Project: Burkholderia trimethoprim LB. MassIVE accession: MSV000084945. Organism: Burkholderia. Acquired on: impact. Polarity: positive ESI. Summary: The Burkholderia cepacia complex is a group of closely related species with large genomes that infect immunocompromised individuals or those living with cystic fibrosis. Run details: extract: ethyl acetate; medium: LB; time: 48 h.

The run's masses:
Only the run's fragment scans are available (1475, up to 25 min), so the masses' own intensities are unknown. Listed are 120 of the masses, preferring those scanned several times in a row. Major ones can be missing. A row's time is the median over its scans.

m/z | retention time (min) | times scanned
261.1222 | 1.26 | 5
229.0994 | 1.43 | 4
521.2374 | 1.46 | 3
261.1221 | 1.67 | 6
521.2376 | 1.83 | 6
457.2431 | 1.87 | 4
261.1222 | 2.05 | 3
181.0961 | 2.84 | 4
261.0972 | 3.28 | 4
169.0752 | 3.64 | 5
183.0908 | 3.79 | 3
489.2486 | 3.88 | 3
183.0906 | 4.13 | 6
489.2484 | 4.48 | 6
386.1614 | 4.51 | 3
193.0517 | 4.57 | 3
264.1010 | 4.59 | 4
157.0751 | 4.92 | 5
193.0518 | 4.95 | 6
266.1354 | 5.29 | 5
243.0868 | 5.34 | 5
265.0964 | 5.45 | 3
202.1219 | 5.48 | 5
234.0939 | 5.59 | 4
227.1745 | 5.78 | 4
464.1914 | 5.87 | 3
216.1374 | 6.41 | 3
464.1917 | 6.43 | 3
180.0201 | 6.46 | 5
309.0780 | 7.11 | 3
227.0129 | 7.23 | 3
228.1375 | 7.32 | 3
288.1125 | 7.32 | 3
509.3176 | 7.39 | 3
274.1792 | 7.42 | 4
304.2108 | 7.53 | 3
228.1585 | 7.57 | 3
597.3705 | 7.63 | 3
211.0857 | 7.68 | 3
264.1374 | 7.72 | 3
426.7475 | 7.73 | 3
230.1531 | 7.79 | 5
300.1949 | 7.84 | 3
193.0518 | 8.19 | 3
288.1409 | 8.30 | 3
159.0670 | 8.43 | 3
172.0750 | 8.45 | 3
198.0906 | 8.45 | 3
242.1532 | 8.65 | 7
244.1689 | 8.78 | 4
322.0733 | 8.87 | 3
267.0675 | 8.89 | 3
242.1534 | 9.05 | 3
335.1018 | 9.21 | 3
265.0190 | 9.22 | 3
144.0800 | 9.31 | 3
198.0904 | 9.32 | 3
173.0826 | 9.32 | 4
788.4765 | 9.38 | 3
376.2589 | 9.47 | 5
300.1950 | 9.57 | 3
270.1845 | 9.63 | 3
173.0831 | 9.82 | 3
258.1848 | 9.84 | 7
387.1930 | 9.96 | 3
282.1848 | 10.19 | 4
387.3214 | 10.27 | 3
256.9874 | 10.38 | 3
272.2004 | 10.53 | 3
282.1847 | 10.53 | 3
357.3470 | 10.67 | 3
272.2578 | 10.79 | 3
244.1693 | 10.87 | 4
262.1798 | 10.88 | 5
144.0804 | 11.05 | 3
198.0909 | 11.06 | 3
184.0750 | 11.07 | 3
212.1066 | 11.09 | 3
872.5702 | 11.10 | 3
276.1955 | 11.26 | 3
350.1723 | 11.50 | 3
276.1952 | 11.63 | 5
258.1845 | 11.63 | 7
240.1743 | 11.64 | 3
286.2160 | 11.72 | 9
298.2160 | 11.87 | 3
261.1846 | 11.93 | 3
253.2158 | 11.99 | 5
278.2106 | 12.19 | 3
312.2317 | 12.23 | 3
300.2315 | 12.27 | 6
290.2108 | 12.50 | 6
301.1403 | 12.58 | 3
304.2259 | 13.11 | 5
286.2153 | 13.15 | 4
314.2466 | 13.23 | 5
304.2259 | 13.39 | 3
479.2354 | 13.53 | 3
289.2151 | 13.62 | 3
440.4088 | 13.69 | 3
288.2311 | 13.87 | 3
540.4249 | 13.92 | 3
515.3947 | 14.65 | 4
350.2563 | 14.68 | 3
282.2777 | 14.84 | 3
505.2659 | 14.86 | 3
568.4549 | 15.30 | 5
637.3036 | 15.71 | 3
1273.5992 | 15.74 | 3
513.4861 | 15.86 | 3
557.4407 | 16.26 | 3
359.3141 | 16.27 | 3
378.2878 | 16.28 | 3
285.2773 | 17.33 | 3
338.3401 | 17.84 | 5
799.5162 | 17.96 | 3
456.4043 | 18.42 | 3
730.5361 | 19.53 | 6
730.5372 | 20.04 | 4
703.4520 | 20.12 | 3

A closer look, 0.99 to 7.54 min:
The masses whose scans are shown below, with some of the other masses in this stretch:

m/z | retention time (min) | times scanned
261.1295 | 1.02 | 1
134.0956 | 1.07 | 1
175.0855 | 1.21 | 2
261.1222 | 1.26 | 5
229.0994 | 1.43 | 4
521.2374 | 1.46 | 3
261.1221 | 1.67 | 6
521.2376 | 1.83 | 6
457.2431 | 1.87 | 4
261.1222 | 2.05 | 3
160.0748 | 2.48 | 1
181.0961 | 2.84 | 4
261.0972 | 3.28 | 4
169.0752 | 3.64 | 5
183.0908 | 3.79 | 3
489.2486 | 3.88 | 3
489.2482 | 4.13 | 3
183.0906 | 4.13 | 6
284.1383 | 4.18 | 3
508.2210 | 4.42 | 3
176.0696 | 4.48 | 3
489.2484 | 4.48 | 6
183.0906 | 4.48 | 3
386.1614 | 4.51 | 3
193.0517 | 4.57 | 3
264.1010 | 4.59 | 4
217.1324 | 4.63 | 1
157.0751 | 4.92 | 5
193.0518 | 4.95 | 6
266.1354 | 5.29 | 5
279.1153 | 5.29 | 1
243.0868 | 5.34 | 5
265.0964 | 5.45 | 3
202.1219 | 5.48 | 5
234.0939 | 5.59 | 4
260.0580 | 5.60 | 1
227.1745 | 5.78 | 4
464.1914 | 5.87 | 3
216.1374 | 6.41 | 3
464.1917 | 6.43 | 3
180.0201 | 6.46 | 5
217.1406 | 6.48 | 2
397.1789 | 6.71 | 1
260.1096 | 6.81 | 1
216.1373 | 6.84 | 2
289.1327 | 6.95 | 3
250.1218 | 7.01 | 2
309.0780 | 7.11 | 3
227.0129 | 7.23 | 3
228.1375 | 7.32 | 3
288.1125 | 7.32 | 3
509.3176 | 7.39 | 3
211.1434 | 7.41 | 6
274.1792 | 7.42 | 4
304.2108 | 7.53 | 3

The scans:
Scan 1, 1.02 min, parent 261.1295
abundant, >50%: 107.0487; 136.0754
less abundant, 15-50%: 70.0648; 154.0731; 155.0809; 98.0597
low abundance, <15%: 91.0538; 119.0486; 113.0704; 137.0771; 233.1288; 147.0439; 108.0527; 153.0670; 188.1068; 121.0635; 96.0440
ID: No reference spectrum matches. No formula scored well. By mass alone: 91.0538 C7H7+.

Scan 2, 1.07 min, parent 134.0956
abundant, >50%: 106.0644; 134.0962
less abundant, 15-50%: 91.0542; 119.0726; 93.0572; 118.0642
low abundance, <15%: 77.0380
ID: C9H12N+; most likely C9H11N as [M+H]+. No structure assigned.
Structure candidates for C9H11N [M+H]+, most likely first:
2-Methylindoline, CC1Cc2ccccc2N1: 0.10
1,2,3,4-Tetrahydroquinoline, c1ccc2c(c1)CCCN2: 0.09
3-methyl-2,3-dihydro-1H-indole, CC1CNc2ccccc21: 0.04
none of these: 0.77
Peaks:
77.0380 C6H5+ (C3H7N lost)
91.0542 C7H7+ (C2H5N lost)
93.0572 C6H7N+•
106.0644 C7H8N+ (C2H4 lost)
118.0642 C8H8N+ (CH4 lost)
119.0726 C8H9N+•
134.0962 C9H12N+ precursor

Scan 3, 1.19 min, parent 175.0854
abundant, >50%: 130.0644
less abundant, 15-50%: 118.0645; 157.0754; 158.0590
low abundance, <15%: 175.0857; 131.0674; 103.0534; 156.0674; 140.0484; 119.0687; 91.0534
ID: C10H11N2O+; most likely C10H10N2O as [M+H]+. No structure assigned.
Structure candidates for C10H10N2O [M+H]+, most likely first:
2-amino-1-(1H-indol-3-yl)ethanone, NCC(=O)c1c[nH]c2ccccc12: 0.33
none of these: 0.67
Peaks:
103.0534 C8H7+ (C2H4N2O lost)
118.0645 C8H8N+ (C2H3NO lost)
130.0644 C9H8N+ (CH3NO lost)
157.0754 C10H9N2+ (H2O lost)
158.0590 C10H8NO+ (NH3 lost)
175.0857 C10H11N2O+ precursor

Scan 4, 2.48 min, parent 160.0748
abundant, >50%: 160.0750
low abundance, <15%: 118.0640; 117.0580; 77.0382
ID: Tentatively Hydroxymethylquinoline, Cc1cc(O)c2ccccc2n1 (C10H9NO, [M+H]+).
Structure candidates for C10H9NO [M+H]+, most likely first:
Hydroxymethylquinoline, Cc1cc(O)c2ccccc2n1: 0.65
3-Acetylindole, CC(=O)c1c[nH]c2ccccc12: 0.04
none of these: 0.31
Peaks:
77.0382 C6H5+ (C4H5NO lost)
118.0640 C8H8N+ (C2H2O lost)
160.0750 C10H10NO+ precursor

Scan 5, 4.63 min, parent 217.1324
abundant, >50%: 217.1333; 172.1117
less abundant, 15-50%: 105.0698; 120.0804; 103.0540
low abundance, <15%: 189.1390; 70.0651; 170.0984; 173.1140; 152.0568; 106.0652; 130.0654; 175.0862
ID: Ion formula C13H17N2O+; adduct and structure open. May be an in-source fragment.
Peaks:
70.0651 C4H8N+
103.0540 C8H7+
105.0698 C8H9+
106.0652 C7H8N+
120.0804 C8H10N+ (C5H7NO lost)
130.0654 C9H8N+ (C4H9NO lost)
172.1117 C12H14N+ (CH3NO lost)
175.0862 C10H11N2O+ (C3H6 lost)
189.1390 C12H17N2+ (CO lost)
217.1333 C13H17N2O+ precursor

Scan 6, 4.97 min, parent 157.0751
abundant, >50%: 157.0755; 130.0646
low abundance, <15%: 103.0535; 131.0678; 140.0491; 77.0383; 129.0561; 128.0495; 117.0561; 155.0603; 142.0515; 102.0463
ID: Ion formula C10H9N2+; adduct and structure open.
Peaks:
77.0383 C6H5+ (C4H4N2 lost)
103.0535 C8H7+ (C2H2N2 lost)
130.0646 C9H8N+ (HCN lost)
140.0491 C10H6N+ (NH3 lost)
157.0755 C10H9N2+ precursor

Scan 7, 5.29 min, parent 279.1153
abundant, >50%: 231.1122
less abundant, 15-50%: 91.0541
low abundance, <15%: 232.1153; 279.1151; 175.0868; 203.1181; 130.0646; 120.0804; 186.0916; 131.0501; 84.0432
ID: C14H19N2O2S+; most likely C14H18N2O2S as [M+H]+. No structure assigned.
Structure candidates for C14H18N2O2S [M+H]+, most likely first:
3-benzyl-6-(2-methylsulfanylethyl)piperazine-2,5-dione, CSCCC1NC(=O)C(Cc2ccccc2)NC1=O (in silico): 0.21
none of these: 0.79
Peaks:
91.0541 C7H7+
120.0804 C8H10N+
130.0646 C9H8N+
175.0868 C10H11N2O+
186.0916 C12H12NO+ (C2H7NOS lost)
203.1181 C12H15N2O+ (C2H4OS lost)
231.1122 C13H15N2O2+ (CH4S lost)
279.1151 C14H19N2O2S+ precursor

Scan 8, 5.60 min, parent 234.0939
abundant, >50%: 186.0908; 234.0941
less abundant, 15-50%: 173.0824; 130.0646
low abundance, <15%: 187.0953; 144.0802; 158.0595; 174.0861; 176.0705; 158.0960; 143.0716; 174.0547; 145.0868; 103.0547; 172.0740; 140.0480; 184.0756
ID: C13H16NOS+; most likely C13H15NOS as [M+H]+. No structure assigned.
Structure candidates for C13H15NOS [M+H]+, most likely first:
CSCCc1cc(=O)c2ccccc2n1C (in silico): 0.08
CSCCc1nc2ccccc2c(O)c1C (in silico): 0.04
none of these: 0.88
Peaks:
130.0646 C9H8N+
144.0802 C10H10N+ (C3H6OS lost)
158.0595 C10H8NO+ (C3H8S lost)
173.0824 C11H11NO+•
186.0908 C12H12NO+ (CH4S lost)
234.0941 C13H16NOS+ precursor

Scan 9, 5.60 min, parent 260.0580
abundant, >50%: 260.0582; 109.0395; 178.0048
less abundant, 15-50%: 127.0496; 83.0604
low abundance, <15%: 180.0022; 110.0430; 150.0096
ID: C13H11ClN3O+; most likely C13H10ClN3O as [M+H]+. No structure assigned.
Peaks:
83.0604 C4H7N2+
109.0395 C5H5N2O+
150.0096 C8H5ClN+
178.0048 C9H5ClNO+ (C4H6N2 lost)
260.0582 C13H11ClN3O+ precursor

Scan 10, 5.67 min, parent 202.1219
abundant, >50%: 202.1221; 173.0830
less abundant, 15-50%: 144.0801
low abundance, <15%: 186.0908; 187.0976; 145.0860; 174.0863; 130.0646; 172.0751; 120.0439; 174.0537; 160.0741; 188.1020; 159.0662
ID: C13H16NO+; most likely C13H15NO as [M+H]+. No structure assigned.
Structure candidates for C13H15NO [M+H]+, most likely first:
3-methyl-2-propyl-1H-quinolin-4-one, CCCc1[nH]c2ccccc2c(=O)c1C (in silico): 0.10
2,3-diethyl-1H-quinolin-4-one, CCc1[nH]c2ccccc2c(=O)c1CC: 0.07
2-butan-2-yl-1H-quinolin-4-one, CCC(C)c1cc(=O)c2ccccc2[nH]1: 0.05
4-methoxy-2-propylquinoline, CCCc1cc(OC)c2ccccc2n1: 0.05
none of these: 0.73
Peaks:
130.0646 C9H8N+ (C4H8O lost)
144.0801 C10H10N+ (C3H6O lost)
172.0751 C11H10NO+ (C2H6 lost)
173.0830 C11H11NO+•
186.0908 C12H12NO+ (CH4 lost)
187.0976 C12H13NO+•
202.1221 C13H16NO+ precursor

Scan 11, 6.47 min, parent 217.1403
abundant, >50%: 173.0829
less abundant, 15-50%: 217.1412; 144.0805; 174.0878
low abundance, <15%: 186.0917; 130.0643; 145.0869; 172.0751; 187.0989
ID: Tentatively 2-butyl-3-methyl-1H-quinolin-4-one, CCCCc1[nH]c2ccccc2c(=O)c1C (C14H17NO, [M+H]+). The selected precursor is its M+1 isotope peak.

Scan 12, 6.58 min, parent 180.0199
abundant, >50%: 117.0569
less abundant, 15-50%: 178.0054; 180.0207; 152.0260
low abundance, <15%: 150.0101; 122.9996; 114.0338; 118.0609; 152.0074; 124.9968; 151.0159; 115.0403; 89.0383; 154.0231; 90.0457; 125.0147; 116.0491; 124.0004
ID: C9H7ClNO+; most likely C9H6ClNO as [M+H]+. No structure assigned.
Structure candidates for C9H6ClNO [M+H]+, most likely first:
5-Chloroindole-3-carboxaldehyde, O=Cc1c[nH]c2ccc(Cl)cc12: 0.13
6-chloro-1H-indole-3-carbaldehyde, O=Cc1c[nH]c2cc(Cl)ccc12: 0.08
4-chloro-1H-indole-3-carbaldehyde, O=Cc1c[nH]c2cccc(Cl)c12: 0.04
2-chloro-1H-indole-3-carbaldehyde, O=Cc1c(Cl)[nH]c2ccccc12: 0.03
none of these: 0.72
Peaks:
117.0569 C8H7N+•
122.9996 C7H4Cl+ (C2H3NO lost)
150.0101 C8H5ClN+ (CH2O lost)
152.0260 C8H7ClN+ (CO lost)
180.0207 C9H7ClNO+ precursor

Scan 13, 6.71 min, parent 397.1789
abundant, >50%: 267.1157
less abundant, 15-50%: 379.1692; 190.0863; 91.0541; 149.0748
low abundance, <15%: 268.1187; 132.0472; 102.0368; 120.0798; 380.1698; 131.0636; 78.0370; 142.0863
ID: C19H29N2O5S+; most likely C19H28N2O5S as [M+H]+. No structure assigned.
Structure candidates for C19H28N2O5S [M+H]+, most likely first:
CC(C)(CO)C(O)C(=O)NCCC(=O)NCCSC(=O)Cc1ccccc1 (in silico): 0.21
none of these: 0.79
Peaks:
78.0370 C2H8NS+
91.0541 C7H7+
102.0368 C4H8NS+
120.0798 C8H10N+
131.0636 C5H11N2S+
132.0472 C5H10NOS+
142.0863 C7H12NO2+
190.0863 C11H12NO2+
267.1157 C13H19N2O2S+
379.1692 C19H27N2O4S+ (H2O lost)

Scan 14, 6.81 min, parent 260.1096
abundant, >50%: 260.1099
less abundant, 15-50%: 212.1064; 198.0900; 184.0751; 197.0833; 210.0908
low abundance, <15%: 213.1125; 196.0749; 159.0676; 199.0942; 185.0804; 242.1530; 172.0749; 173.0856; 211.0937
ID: Formula only (level 4): C15H17NOS, [M+H]+.
Peaks:
159.0676 C10H9NO+•
172.0749 C11H10NO+ (C4H8S lost)
184.0751 C12H10NO+ (C3H8S lost)
196.0749 C13H10NO+
197.0833 C13H11NO+•
198.0900 C13H12NO+ (C2H6S lost)
210.0908 C14H12NO+
212.1064 C14H14NO+ (CH4S lost)
260.1099 C15H18NOS+ precursor

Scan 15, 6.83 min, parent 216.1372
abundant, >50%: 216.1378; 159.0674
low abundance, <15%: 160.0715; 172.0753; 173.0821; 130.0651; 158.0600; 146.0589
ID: [M+H]+, C14H17NO, CCCCCc1cc(=O)c2ccccc2[nH]1, Pseudane V [level 2].
Peaks:
130.0651 C9H8N+ (C5H10O lost)
146.0589 C9H8NO+ (*c1cc(=O)c2ccccc2[nH]1)
158.0600 C10H8NO+ (*Cc1cc(=O)c2ccccc2[nH]1)
159.0674 C10H9NO+•
172.0753 C11H10NO+ (C3H8 lost)
216.1378 C14H18NO+ precursor

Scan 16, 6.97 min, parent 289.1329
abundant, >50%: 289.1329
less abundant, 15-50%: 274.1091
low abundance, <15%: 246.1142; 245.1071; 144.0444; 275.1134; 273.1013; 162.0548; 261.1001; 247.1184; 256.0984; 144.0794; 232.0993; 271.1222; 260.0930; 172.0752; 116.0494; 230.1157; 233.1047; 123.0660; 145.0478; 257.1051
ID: C19H17N2O+; most likely C19H16N2O as [M+H]+. No structure assigned.
Peaks:
144.0444 C9H6NO+
144.0794 C10H10N+
245.1071 C17H13N2+ (C2H4O lost)
246.1142 C17H14N2+•
261.1001 C17H13N2O+ (C2H4 lost)
271.1222 C19H15N2+ (H2O lost)
273.1013 C18H13N2O+ (CH4 lost)
274.1091 C18H14N2O+•
289.1329 C19H17N2O+ precursor

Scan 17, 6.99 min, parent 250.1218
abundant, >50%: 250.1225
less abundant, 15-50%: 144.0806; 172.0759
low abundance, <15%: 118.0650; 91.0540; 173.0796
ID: C17H16NO+; most likely C17H15NO as [M+H]+. No structure assigned.
Peaks:
91.0540 C7H7+
118.0650 C8H8N+
144.0806 C10H10N+
172.0759 C11H10NO+ (C6H6 lost)
250.1225 C17H16NO+ precursor

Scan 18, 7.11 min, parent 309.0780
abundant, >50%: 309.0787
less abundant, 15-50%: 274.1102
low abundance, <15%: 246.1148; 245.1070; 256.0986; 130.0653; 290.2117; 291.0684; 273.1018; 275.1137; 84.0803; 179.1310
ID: C18H14ClN2O+; most likely C18H13ClN2O as [M+H]+. No structure assigned.
Structure candidates for C18H13ClN2O [M+H]+, most likely first:
5-chloro-3-[(1-methylindol-3-yl)methylidene]-1H-indol-2-one, Cn1cc(C=C2C(=O)Nc3ccc(Cl)cc32)c2ccccc21: 0.06
Cc1cc(Cl)c2cc(C=C3C(=O)Nc4ccccc43)[nH]c2c1: 0.06
6-chloro-3-[(1-methylindol-3-yl)methylidene]-1H-indol-2-one, Cn1cc(C=C2C(=O)Nc3cc(Cl)ccc32)c2ccccc21: 0.03
none of these: 0.85
Peaks:
130.0653 C9H8N+
245.1070 C17H13N2+ (CHClO lost)
246.1148 C17H14N2+•
256.0986 C18H12N2+•
273.1018 C18H13N2O+ (HCl lost)
274.1102 C18H14N2O+•
291.0684 C18H12ClN2+ (H2O lost)
309.0787 C18H14ClN2O+ precursor

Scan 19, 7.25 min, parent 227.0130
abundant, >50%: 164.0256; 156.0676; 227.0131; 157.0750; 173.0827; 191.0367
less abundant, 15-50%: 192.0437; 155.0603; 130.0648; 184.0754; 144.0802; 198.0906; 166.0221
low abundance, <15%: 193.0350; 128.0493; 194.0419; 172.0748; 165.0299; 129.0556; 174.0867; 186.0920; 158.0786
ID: C10H9Cl2N2+; most likely C10H8Cl2N2 as [M+H]+. No structure assigned.
Structure candidates for C10H8Cl2N2 [M+H]+, most likely first:
aminopyrrolnitrin, Nc1c(Cl)cccc1-c1c[nH]cc1Cl: 0.41
none of these: 0.59
Peaks:
128.0493 C9H6N+ (CH3Cl2N lost)
130.0648 C9H8N+ (CHCl2N lost)
157.0750 C10H9N2+ (Cl2 lost)
164.0256 C9H7ClN+ (CH2ClN lost)
191.0367 C10H8ClN2+ (HCl lost)
192.0437 C10H9ClN2+•
227.0131 C10H9Cl2N2+ precursor

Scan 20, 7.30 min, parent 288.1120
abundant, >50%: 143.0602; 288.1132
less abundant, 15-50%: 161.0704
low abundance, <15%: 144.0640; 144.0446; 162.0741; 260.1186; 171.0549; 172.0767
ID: C18H14N3O+; most likely C18H13N3O as [M+H]+. No structure assigned.
Peaks:
143.0602 C9H7N2+
144.0446 C9H6NO+
161.0704 C9H9N2O+
171.0549 C10H7N2O+
260.1186 C17H14N3+ (CO lost)
288.1132 C18H14N3O+ precursor

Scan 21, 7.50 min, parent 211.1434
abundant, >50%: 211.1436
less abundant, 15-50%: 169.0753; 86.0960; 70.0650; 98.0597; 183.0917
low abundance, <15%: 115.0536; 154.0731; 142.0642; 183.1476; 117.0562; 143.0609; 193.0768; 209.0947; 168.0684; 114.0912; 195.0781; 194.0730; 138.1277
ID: Ion formula C11H19N2O2+; adduct and structure open.
Peaks:
70.0650 C4H8N+
86.0960 C5H12N+
98.0597 C5H8NO+
114.0912 C6H12NO+ (C5H7NO lost)
115.0536 C9H7+
117.0562 C8H7N+•
138.1277 C9H16N+ (C2H3NO2 lost)
154.0731 C7H10N2O2+•
183.1476 C10H19N2O+ (CO lost)
211.1436 C11H19N2O2+ precursor

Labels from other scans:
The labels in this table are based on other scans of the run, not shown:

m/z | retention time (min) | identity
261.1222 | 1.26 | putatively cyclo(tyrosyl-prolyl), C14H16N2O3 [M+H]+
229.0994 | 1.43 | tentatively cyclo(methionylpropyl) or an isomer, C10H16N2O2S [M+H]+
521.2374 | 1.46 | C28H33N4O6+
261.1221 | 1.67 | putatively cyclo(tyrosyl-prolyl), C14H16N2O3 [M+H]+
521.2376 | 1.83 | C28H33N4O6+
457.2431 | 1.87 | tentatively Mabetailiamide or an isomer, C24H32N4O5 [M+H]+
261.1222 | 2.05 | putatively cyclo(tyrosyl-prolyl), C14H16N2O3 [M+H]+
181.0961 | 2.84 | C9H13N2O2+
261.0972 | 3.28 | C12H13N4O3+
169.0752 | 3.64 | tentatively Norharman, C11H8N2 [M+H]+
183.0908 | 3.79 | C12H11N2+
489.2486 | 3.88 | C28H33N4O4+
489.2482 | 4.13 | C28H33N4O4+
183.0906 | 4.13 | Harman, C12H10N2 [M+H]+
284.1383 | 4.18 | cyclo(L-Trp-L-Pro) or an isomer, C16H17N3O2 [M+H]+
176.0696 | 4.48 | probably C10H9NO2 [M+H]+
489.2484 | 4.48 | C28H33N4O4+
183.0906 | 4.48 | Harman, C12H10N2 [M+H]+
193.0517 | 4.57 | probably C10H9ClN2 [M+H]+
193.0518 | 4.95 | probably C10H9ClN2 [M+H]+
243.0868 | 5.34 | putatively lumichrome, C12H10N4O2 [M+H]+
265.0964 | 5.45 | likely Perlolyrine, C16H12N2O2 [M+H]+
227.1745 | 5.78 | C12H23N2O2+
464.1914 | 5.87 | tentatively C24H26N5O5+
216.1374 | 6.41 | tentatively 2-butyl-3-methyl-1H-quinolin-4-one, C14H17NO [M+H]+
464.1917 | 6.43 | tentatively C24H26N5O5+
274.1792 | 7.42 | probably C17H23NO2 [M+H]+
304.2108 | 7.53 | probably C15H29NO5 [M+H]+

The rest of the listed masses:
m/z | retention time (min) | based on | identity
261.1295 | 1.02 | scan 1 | unknown
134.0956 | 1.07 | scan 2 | probably C9H11N [M+H]+
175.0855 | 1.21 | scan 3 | probably C10H10N2O [M+H]+
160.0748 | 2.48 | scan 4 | tentatively Hydroxymethylquinoline, C10H9NO [M+H]+
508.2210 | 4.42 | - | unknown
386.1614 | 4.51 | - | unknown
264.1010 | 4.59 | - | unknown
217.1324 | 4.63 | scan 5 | C13H17N2O+
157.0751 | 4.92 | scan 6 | C10H9N2+
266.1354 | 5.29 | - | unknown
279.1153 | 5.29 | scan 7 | probably C14H18N2O2S [M+H]+
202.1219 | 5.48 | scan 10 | probably C13H15NO [M+H]+
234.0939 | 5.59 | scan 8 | probably C13H15NOS [M+H]+
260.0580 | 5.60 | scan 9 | probably C13H10ClN3O [M+H]+
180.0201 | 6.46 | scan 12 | probably C9H6ClNO [M+H]+
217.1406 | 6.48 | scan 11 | perhaps an isotope peak of C14H18NO+
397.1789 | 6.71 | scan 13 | probably C19H28N2O5S [M+H]+
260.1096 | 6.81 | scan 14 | probably C15H17NOS [M+H]+
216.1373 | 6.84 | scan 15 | putatively Pseudane V, C14H17NO [M+H]+
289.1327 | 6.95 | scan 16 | probably C19H16N2O [M+H]+
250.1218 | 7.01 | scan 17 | probably C17H15NO [M+H]+
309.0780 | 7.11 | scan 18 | probably C18H13ClN2O [M+H]+
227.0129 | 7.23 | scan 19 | probably C10H8Cl2N2 [M+H]+
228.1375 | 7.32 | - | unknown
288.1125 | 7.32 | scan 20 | probably C18H13N3O [M+H]+
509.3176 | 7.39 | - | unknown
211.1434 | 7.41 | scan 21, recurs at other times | C11H19N2O2+ (perhaps background, or a peak's tail)